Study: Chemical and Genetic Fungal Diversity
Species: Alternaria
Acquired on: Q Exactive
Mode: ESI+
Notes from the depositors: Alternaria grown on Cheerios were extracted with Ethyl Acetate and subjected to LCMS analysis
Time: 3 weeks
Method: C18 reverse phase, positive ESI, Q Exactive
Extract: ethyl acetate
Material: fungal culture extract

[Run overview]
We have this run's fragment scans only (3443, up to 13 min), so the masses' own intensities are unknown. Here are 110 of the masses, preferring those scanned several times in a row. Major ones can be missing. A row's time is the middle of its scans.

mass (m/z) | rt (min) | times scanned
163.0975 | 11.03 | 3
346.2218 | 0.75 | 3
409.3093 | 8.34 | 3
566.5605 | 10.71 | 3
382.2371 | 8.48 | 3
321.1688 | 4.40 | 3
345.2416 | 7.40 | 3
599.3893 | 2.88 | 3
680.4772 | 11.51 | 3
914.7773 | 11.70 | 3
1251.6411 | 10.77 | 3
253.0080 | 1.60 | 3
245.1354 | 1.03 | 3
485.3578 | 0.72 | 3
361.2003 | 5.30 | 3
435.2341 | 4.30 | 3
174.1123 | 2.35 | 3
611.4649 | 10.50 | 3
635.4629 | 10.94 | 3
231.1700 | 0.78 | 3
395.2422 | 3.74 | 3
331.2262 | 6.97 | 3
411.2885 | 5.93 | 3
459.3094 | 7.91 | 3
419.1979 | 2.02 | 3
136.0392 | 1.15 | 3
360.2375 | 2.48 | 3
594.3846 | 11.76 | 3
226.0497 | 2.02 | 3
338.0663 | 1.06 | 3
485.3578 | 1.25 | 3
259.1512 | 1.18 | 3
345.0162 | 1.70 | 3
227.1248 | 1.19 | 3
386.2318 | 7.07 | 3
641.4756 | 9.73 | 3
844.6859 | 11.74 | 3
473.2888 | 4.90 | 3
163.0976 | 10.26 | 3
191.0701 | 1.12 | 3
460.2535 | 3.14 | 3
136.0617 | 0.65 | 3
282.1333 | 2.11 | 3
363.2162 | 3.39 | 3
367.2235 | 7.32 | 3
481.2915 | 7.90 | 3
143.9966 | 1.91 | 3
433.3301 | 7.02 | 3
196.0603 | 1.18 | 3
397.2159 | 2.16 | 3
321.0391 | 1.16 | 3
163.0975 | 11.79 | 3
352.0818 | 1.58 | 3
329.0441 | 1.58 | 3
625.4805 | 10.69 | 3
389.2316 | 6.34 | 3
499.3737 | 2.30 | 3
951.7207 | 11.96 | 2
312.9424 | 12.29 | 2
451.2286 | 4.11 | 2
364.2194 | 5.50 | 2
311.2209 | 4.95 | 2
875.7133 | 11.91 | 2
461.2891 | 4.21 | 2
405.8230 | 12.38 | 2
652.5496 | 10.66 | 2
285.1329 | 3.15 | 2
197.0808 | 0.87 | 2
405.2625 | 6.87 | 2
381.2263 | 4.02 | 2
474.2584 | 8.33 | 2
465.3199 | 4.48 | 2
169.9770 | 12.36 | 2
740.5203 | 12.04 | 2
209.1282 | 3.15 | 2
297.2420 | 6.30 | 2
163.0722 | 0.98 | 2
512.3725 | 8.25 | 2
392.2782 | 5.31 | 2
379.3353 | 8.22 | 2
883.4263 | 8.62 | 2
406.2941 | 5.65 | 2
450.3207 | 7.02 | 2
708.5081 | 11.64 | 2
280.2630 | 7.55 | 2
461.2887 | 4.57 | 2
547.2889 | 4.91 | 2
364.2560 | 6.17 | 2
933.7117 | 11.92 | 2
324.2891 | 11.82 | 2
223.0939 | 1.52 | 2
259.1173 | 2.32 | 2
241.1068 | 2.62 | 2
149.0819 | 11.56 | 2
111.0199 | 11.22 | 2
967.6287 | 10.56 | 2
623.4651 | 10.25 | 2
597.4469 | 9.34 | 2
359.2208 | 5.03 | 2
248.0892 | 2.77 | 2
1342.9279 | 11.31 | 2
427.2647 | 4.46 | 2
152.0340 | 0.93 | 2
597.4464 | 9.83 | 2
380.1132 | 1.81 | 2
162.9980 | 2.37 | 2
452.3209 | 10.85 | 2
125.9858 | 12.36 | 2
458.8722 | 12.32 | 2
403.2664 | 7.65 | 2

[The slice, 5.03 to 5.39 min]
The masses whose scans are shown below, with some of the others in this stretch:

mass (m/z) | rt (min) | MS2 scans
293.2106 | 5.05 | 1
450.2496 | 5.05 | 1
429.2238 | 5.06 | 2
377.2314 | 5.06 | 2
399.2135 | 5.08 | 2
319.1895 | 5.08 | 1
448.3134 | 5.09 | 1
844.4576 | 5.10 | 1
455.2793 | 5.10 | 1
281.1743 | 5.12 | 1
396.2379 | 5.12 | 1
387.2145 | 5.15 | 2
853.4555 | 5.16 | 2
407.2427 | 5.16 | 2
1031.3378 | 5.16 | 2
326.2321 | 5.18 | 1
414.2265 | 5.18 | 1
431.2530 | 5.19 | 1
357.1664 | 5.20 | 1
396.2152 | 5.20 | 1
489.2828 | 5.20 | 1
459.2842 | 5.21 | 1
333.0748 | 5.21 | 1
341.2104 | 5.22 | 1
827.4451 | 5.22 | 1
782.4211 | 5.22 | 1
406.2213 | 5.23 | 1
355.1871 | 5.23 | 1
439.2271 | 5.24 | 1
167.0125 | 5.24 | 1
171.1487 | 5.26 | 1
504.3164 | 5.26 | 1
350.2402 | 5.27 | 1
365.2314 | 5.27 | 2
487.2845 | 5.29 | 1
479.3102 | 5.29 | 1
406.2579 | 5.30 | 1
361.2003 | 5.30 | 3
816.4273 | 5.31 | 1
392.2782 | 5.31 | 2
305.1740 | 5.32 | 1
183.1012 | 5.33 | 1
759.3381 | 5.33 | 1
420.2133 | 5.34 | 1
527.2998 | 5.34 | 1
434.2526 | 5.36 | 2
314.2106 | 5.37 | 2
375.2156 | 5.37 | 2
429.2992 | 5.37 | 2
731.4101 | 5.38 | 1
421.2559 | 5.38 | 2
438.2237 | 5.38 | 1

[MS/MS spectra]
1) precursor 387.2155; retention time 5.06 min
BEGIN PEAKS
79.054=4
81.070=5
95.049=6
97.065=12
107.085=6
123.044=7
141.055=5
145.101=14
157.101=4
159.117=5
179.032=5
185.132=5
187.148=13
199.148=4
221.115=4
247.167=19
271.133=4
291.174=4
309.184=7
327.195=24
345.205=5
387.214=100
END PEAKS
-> Ion formula probably C23H31O5+. This ion alone may not settle the call. (p = 0.88).
Peaks: 387.214 precursor | 345.205 C21H29O4+ loss of C2H2O | 327.195 C21H27O3+ loss of C2H4O2 | 309.184 C21H25O2+ loss of C2H6O3 | 291.174 C21H23O+ | 271.133 C17H19O3+ | 199.148 C15H19+ | 187.148 C14H19+ | 185.132 C14H17+ | 159.117 C12H15+ | 157.101 C12H13+ | 145.101 C11H13+ | 141.055 C7H9O3+ | 123.044 C7H7O2+ | 107.085 C8H11+ | 97.065 C6H9O+ | 95.049 C6H7O+ | 81.070 C6H9+ | 79.054 C6H7+

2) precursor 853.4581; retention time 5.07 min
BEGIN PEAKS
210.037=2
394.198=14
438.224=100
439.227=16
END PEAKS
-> Ion formula probably C48H66N2NaO10+. This ion alone may not settle the call. (p = 0.80).
Peaks: 438.224 C24H33NNaO5+ | 394.198 C22H29NNaO4+

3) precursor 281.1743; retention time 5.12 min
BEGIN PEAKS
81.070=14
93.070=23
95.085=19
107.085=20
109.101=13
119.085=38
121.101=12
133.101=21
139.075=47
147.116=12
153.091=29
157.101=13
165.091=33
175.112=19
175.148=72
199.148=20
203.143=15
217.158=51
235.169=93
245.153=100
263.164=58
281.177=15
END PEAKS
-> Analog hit: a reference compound | C=CC1(C)CC(O)C2(CCC3C(C)(C(=O)O)CCCC3(C)C2=O)C1 | [M+H]+ | delta -54.0470 | -C4H6. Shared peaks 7, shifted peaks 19. Ion C16H25O4+, neutral C16H24O4. The scaffold is a hypothesis.
Peaks: 281.177 precursor | 263.164 C16H23O3+ loss of H2O | 245.153 C16H21O2+ loss of 2 H2O | 235.169 C15H23O2+ loss of CH2O2 | 217.158 C15H21O+ loss of CH2O2 + H2O | 199.148 C15H19+ | 175.148 C13H19+ | 165.091 C10H13O2+ | 153.091 C9H13O2+ | 147.116 C11H15+ | 139.075 C8H11O2+ | 133.101 C10H13+ | 119.085 C9H11+ | 109.101 C8H13+ | 107.085 C8H11+ | 95.085 C7H11+ | 93.070 C7H9+ | 81.070 C6H9+

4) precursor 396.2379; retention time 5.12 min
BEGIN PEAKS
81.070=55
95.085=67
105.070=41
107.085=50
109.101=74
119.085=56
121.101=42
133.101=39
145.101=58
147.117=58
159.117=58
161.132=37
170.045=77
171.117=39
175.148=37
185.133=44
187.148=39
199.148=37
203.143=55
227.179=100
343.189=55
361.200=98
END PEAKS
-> Ion formula C21H34NO6+; adduct and structure open. (p = 1.00).
Peaks: 361.200 C21H29O5+ loss of H2O + NH3 | 343.189 C21H27O4+ loss of 2 H2O + NH3 | 227.179 C17H23+ | 203.143 C14H19O+ | 199.148 C15H19+ | 187.148 C14H19+ | 185.133 C14H17+ | 175.148 C13H19+ | 171.117 C13H15+ | 170.045 C7H8NO4+ | 161.132 C12H17+ | 159.117 C12H15+ | 147.117 C11H15+ | 145.101 C11H13+ | 133.101 C10H13+ | 119.085 C9H11+ | 109.101 C8H13+ | 107.085 C8H11+ | 105.070 C8H9+ | 95.085 C7H11+ | 81.070 C6H9+

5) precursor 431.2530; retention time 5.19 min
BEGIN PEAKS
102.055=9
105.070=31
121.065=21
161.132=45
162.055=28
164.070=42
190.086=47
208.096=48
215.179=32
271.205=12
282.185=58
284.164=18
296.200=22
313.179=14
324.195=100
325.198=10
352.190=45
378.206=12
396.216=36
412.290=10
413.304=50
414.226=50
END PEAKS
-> Ion formula probably C24H35N2O5+. (p = 0.81).
Peaks: 414.226 C24H32NO5+ loss of NH3 | 396.216 C24H30NO4+ loss of H2O + NH3 | 378.206 C24H28NO3+ loss of 2 H2O + NH3 | 352.190 C22H26NO3+ | 324.195 C21H26NO2+ | 313.179 C20H25O3+ | 296.200 C20H26NO+ | 284.164 C18H22NO2+ | 282.185 C19H24NO+ | 271.205 C19H27O+ | 215.179 C16H23+ | 208.096 C11H14NO3+ | 190.086 C11H12NO2+ | 164.070 C9H10NO2+ | 162.055 C9H8NO2+ | 161.132 C12H17+ | 121.065 C8H9O+ | 105.070 C8H9+ | 102.055 C4H8NO2+

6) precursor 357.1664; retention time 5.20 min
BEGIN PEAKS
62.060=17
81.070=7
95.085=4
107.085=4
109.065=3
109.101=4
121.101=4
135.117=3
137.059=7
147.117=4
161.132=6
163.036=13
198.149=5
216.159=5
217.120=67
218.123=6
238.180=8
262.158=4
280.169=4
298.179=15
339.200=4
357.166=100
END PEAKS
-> Ion formula probably C19H26NaO5+. (p = 0.84).
Peaks: 357.166 precursor | 217.120 C12H18NaO2+ | 163.036 C7H8NaO3+ | 161.132 C12H17+ | 147.117 C11H15+ | 137.059 C8H9O2+ | 135.117 C10H15+ | 109.101 C8H13+ | 109.065 C7H9O+ | 107.085 C8H11+ | 95.085 C7H11+ | 81.070 C6H9+

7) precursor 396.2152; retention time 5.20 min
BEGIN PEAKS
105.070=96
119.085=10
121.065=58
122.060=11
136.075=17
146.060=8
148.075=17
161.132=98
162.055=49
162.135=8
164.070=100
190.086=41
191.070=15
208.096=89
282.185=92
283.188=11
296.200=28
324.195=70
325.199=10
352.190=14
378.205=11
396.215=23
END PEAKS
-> Ion formula probably C24H30NO4+. (p = 0.56).
Peaks: 396.215 precursor | 378.205 C24H28NO3+ loss of H2O | 352.190 C22H26NO3+ loss of C2H4O | 324.195 C21H26NO2+ loss of C3H4O2 | 296.200 C20H26NO+ | 282.185 C19H24NO+ | 208.096 C11H14NO3+ | 191.070 C11H11O3+ | 190.086 C11H12NO2+ | 164.070 C9H10NO2+ | 162.055 C9H8NO2+ | 161.132 C12H17+ | 148.075 C9H10NO+ | 146.060 C9H8NO+ | 136.075 C8H10NO+ | 122.060 C7H8NO+ | 121.065 C8H9O+ | 119.085 C9H11+ | 105.070 C8H9+

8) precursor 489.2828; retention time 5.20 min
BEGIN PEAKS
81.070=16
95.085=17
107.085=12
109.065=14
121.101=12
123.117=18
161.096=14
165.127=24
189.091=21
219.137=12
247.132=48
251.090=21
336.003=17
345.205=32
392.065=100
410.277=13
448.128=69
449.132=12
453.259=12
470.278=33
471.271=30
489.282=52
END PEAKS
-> Ion formula C28H41O7+; adduct and structure open. This scan alone may not settle the call. (p = 0.96).
Peaks: 489.282 precursor | 345.205 C21H29O4+ | 251.090 C13H15O5+ | 247.132 C15H19O3+ | 219.137 C14H19O2+ | 189.091 C12H13O2+ | 165.127 C11H17O+ | 161.096 C11H13O+ | 123.117 C9H15+ | 109.065 C7H9O+ | 107.085 C8H11+ | 95.085 C7H11+ | 81.070 C6H9+

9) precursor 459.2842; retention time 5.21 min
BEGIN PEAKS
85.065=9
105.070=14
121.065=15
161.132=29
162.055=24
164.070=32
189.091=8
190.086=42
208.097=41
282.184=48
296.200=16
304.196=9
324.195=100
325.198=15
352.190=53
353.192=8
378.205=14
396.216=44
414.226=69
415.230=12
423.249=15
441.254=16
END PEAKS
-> Ion formula probably C26H39N2O5+. (p = 0.77).
Peaks: 414.226 C24H32NO5+ loss of C2H7N | 396.216 C24H30NO4+ | 378.205 C24H28NO3+ | 324.195 C21H26NO2+ | 296.200 C20H26NO+ | 282.184 C19H24NO+ | 208.097 C11H14NO3+ | 190.086 C11H12NO2+ | 189.091 C12H13O2+ | 164.070 C9H10NO2+ | 162.055 C9H8NO2+ | 161.132 C12H17+ | 121.065 C8H9O+ | 105.070 C8H9+ | 85.065 C5H9O+

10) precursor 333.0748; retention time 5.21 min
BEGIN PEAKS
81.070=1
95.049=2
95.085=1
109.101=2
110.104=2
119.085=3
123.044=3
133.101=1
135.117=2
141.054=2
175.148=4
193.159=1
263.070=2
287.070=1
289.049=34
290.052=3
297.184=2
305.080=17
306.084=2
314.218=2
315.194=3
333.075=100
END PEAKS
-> Ion C20H13O5+, likely [M+H]+ of C20H12O5; structure open. (p = 0.80).
Peaks: 333.075 precursor | 305.080 C19H13O4+ loss of CO | 263.070 C17H11O3+ loss of C3H2O2
Ranked candidates for C20H12O5 [M+H]+: 11% 1,4,9-trihydroxy-1,2-dihydroperylene-3,10-dione, O=c1ccc2c3c(c4ccc(O)c5c(=O)ccc2c45)C(O)CC(O)=c13 | 89% not listed

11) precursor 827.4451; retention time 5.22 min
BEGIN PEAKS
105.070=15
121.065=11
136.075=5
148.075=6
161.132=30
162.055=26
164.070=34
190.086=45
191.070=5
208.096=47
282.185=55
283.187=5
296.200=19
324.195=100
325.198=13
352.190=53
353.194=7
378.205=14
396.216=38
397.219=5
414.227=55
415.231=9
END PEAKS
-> Ion formula probably C48H63N2O10+. (p = 0.77).
Peaks: 414.227 C24H32NO5+ | 396.216 C24H30NO4+ | 378.205 C24H28NO3+ | 352.190 C22H26NO3+ | 324.195 C21H26NO2+ | 296.200 C20H26NO+ | 282.185 C19H24NO+ | 208.096 C11H14NO3+ | 191.070 C11H11O3+ | 190.086 C11H12NO2+ | 164.070 C9H10NO2+ | 162.055 C9H8NO2+ | 161.132 C12H17+ | 148.075 C9H10NO+ | 136.075 C8H10NO+ | 121.065 C8H9O+ | 105.070 C8H9+

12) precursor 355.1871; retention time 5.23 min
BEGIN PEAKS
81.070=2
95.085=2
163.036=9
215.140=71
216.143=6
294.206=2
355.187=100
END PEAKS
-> Ion C20H28NaO4+, likely [M+Na]+ of C20H28O4; structure open. (p = 0.99).
Peaks: 355.187 precursor | 215.140 C13H20NaO+ | 163.036 C7H8NaO3+

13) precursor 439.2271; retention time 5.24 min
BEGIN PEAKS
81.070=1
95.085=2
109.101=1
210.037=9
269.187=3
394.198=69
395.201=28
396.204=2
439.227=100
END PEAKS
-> Ion C24H33NNaO5+, likely [M+Na]+ of C24H33NO5; structure open. What was isolated is the M+1 isotope of that ion. (p = 0.86)

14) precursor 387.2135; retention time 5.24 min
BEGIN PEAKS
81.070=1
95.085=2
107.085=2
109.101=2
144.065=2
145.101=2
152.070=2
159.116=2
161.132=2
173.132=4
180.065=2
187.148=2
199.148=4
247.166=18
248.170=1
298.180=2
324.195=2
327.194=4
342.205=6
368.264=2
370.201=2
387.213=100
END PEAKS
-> Ion C21H32NaO5+, likely [M+Na]+ of C21H32O5; structure open. (p = 0.75).
Peaks: 387.213 precursor | 327.194 C21H27O3+ | 247.166 C14H24NaO2+ | 199.148 C15H19+ | 187.148 C14H19+ | 173.132 C13H17+ | 161.132 C12H17+ | 159.116 C12H15+ | 145.101 C11H13+ | 109.101 C8H13+ | 107.085 C8H11+ | 95.085 C7H11+ | 81.070 C6H9+

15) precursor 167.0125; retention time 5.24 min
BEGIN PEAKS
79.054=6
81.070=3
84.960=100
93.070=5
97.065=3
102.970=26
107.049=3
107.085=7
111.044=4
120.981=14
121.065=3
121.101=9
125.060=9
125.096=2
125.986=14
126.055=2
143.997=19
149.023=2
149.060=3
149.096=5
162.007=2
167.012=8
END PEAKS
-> Likely inorganic or metal-containing ion. (p = 0.80)

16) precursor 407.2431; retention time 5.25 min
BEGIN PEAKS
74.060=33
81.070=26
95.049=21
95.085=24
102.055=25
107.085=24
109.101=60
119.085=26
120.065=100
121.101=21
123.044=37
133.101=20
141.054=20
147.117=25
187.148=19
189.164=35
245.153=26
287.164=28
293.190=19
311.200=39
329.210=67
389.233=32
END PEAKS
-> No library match. Formula: undetermined. Precursor loses H2O to 389.233. Low-mass fragments fit 147.117 C11H15+, 141.054 C7H9O3+, 133.101 C10H13+, 123.044 C7H7O2+, 120.065 C4H10NO3+, 119.085 C9H11+, 109.101 C8H13+, 107.085 C8H11+, 102.055 C4H8NO2+, 95.085 C7H11+, 95.049 C6H7O+, 81.070 C6H9+, 74.060 C3H8NO+.

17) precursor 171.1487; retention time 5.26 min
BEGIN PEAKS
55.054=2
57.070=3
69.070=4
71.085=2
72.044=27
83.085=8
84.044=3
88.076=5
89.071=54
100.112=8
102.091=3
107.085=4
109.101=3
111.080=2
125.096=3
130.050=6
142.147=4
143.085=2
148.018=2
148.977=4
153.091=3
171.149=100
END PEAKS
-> Tentatively 3-Cyclohexyl-1,1-dimethylurea, CN(C)C(=O)NC1CCCCC1 (C9H18N2O, [M+H]+). (p = 0.60).
Peaks: 171.149 precursor | 125.096 C8H13O+ loss of CH6N2 | 111.080 C7H11O+ loss of C2H8N2 | 109.101 C8H13+ loss of CH6N2O | 107.085 C8H11+ | 102.091 C5H12NO+ loss of C4H7N | 100.112 C6H14N+ loss of C3H5NO | 89.071 C3H9N2O+ loss of C6H10 | 88.076 C4H10NO+ loss of C5H9N | 84.044 C4H6NO+ loss of C5H13N | 83.085 C6H11+ loss of C3H8N2O | 72.044 C3H6NO+ loss of C6H13N | 71.085 C5H11+ | 69.070 C5H9+ | 57.070 C4H9+ | 55.054 C4H7+
Ranked candidates for C9H18N2O [M+H]+: 60% 3-Cyclohexyl-1,1-dimethylurea, CN(C)C(=O)NC1CCCCC1 | 40% not listed

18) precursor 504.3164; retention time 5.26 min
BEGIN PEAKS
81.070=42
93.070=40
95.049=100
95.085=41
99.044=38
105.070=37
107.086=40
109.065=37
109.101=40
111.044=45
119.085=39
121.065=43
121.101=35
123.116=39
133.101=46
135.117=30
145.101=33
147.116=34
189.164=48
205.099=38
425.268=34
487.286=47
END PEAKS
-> Ion formula probably C25H46NO9+. This ion alone may not settle the call. (p = 0.84).
Peaks: 189.164 C14H21+ | 147.116 C11H15+ | 145.101 C11H13+ | 135.117 C10H15+ | 133.101 C10H13+ | 123.116 C9H15+ | 121.065 C8H9O+ | 119.085 C9H11+ | 111.044 C6H7O2+ | 109.101 C8H13+ | 109.065 C7H9O+ | 107.086 C8H11+ | 105.070 C8H9+ | 99.044 C5H7O2+ | 95.085 C7H11+ | 95.049 C6H7O+ | 93.070 C7H9+ | 81.070 C6H9+

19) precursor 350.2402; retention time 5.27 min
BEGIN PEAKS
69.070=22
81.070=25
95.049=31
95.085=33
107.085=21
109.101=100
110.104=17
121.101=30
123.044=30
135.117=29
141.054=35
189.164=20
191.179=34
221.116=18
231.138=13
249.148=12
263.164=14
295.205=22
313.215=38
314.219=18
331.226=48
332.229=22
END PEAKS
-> Ion C21H33O4+, likely [M+H]+ of C21H32O4; structure open. What was isolated is the M+1 isotope of that ion. (p = 0.71)

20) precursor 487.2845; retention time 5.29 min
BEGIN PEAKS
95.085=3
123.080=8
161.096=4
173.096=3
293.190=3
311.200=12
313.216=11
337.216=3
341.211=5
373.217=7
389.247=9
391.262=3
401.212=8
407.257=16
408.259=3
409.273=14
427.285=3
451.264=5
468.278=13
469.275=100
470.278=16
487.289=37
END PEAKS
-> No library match. Candidate ion formulas, none certain: C29H40FO5+, score 0.10. Precursor loses H2O to 469.275. Low-mass fragments fit 123.080 C8H11O+.

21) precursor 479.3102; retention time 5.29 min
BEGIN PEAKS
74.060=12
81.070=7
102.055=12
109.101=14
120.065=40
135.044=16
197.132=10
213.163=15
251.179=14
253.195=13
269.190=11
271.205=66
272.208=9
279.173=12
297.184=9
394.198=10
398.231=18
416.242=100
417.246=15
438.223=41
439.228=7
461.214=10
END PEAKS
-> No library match. Formula: undetermined. Low-mass fragments fit 120.065 C4H10NO3+, 109.101 C8H13+, 102.055 C4H8NO2+, 81.070 C6H9+, 74.060 C3H8NO+.

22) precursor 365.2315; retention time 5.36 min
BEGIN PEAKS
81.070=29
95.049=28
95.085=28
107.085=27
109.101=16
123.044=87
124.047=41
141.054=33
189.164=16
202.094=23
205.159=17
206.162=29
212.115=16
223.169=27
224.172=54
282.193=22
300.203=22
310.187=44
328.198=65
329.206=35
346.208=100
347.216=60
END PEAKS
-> Ion C21H33O5+, likely [M+H]+ of C21H32O5; structure open.

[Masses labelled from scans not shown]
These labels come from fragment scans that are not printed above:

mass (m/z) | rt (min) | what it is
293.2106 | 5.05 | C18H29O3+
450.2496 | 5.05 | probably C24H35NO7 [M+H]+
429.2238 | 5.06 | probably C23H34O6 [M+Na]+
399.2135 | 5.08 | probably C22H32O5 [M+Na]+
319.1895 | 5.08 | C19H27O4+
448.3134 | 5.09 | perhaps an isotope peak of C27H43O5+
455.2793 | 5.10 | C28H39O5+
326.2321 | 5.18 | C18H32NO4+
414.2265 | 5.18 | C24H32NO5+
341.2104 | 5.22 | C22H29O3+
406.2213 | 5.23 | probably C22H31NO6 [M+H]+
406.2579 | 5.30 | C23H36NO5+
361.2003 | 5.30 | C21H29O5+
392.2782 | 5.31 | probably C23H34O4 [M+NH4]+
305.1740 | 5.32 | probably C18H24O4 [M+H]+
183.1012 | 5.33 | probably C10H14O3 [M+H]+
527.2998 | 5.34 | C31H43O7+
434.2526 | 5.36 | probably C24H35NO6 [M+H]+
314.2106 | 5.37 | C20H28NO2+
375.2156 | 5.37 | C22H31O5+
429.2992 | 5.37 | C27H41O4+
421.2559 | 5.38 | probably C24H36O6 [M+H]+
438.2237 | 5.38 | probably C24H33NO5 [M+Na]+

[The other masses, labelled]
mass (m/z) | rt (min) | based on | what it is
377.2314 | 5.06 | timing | probably [M+H]+ of the molecule that gives 399.2135 (C22H32O5)
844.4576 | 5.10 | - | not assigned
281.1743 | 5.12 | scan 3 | probably C16H24O4 [M+H]+
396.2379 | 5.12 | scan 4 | C21H34NO6+
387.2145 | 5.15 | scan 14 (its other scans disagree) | probably C21H32O5 [M+Na]+
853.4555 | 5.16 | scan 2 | tentatively C48H66N2NaO10+
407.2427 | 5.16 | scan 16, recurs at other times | not assigned (perhaps background, or a peak's tail)
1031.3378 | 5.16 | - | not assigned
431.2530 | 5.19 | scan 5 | tentatively C24H35N2O5+
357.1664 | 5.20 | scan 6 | tentatively C19H26NaO5+
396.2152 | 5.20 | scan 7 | tentatively C24H30NO4+
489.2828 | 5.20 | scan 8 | probably C28H41O7+
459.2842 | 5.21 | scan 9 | tentatively C26H39N2O5+
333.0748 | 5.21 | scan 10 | probably C20H12O5 [M+H]+
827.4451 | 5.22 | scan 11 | tentatively C48H63N2O10+
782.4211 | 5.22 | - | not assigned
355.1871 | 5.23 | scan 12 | probably C20H28O4 [M+Na]+
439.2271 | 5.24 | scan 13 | perhaps an isotope peak of C24H33NNaO5+
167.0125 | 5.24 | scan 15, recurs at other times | probably an inorganic or metal-containing ion (perhaps background, or a peak's tail)
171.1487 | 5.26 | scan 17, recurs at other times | tentatively 3-Cyclohexyl-1,1-dimethylurea, C9H18N2O [M+H]+ (perhaps background, or a peak's tail)
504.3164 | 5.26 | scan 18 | tentatively C25H46NO9+
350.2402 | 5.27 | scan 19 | perhaps an isotope peak of C21H33O4+
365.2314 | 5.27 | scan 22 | probably C21H32O5 [M+H]+
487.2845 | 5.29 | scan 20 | not assigned
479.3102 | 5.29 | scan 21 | not assigned
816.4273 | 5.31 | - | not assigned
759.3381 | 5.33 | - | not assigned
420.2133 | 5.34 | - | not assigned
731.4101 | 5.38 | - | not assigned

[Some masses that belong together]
- At 5.08 min, 2 masses probably come from one molecule, C22H32O5: 399.2135 [M+Na]+ and 377.2314 [M+H]+.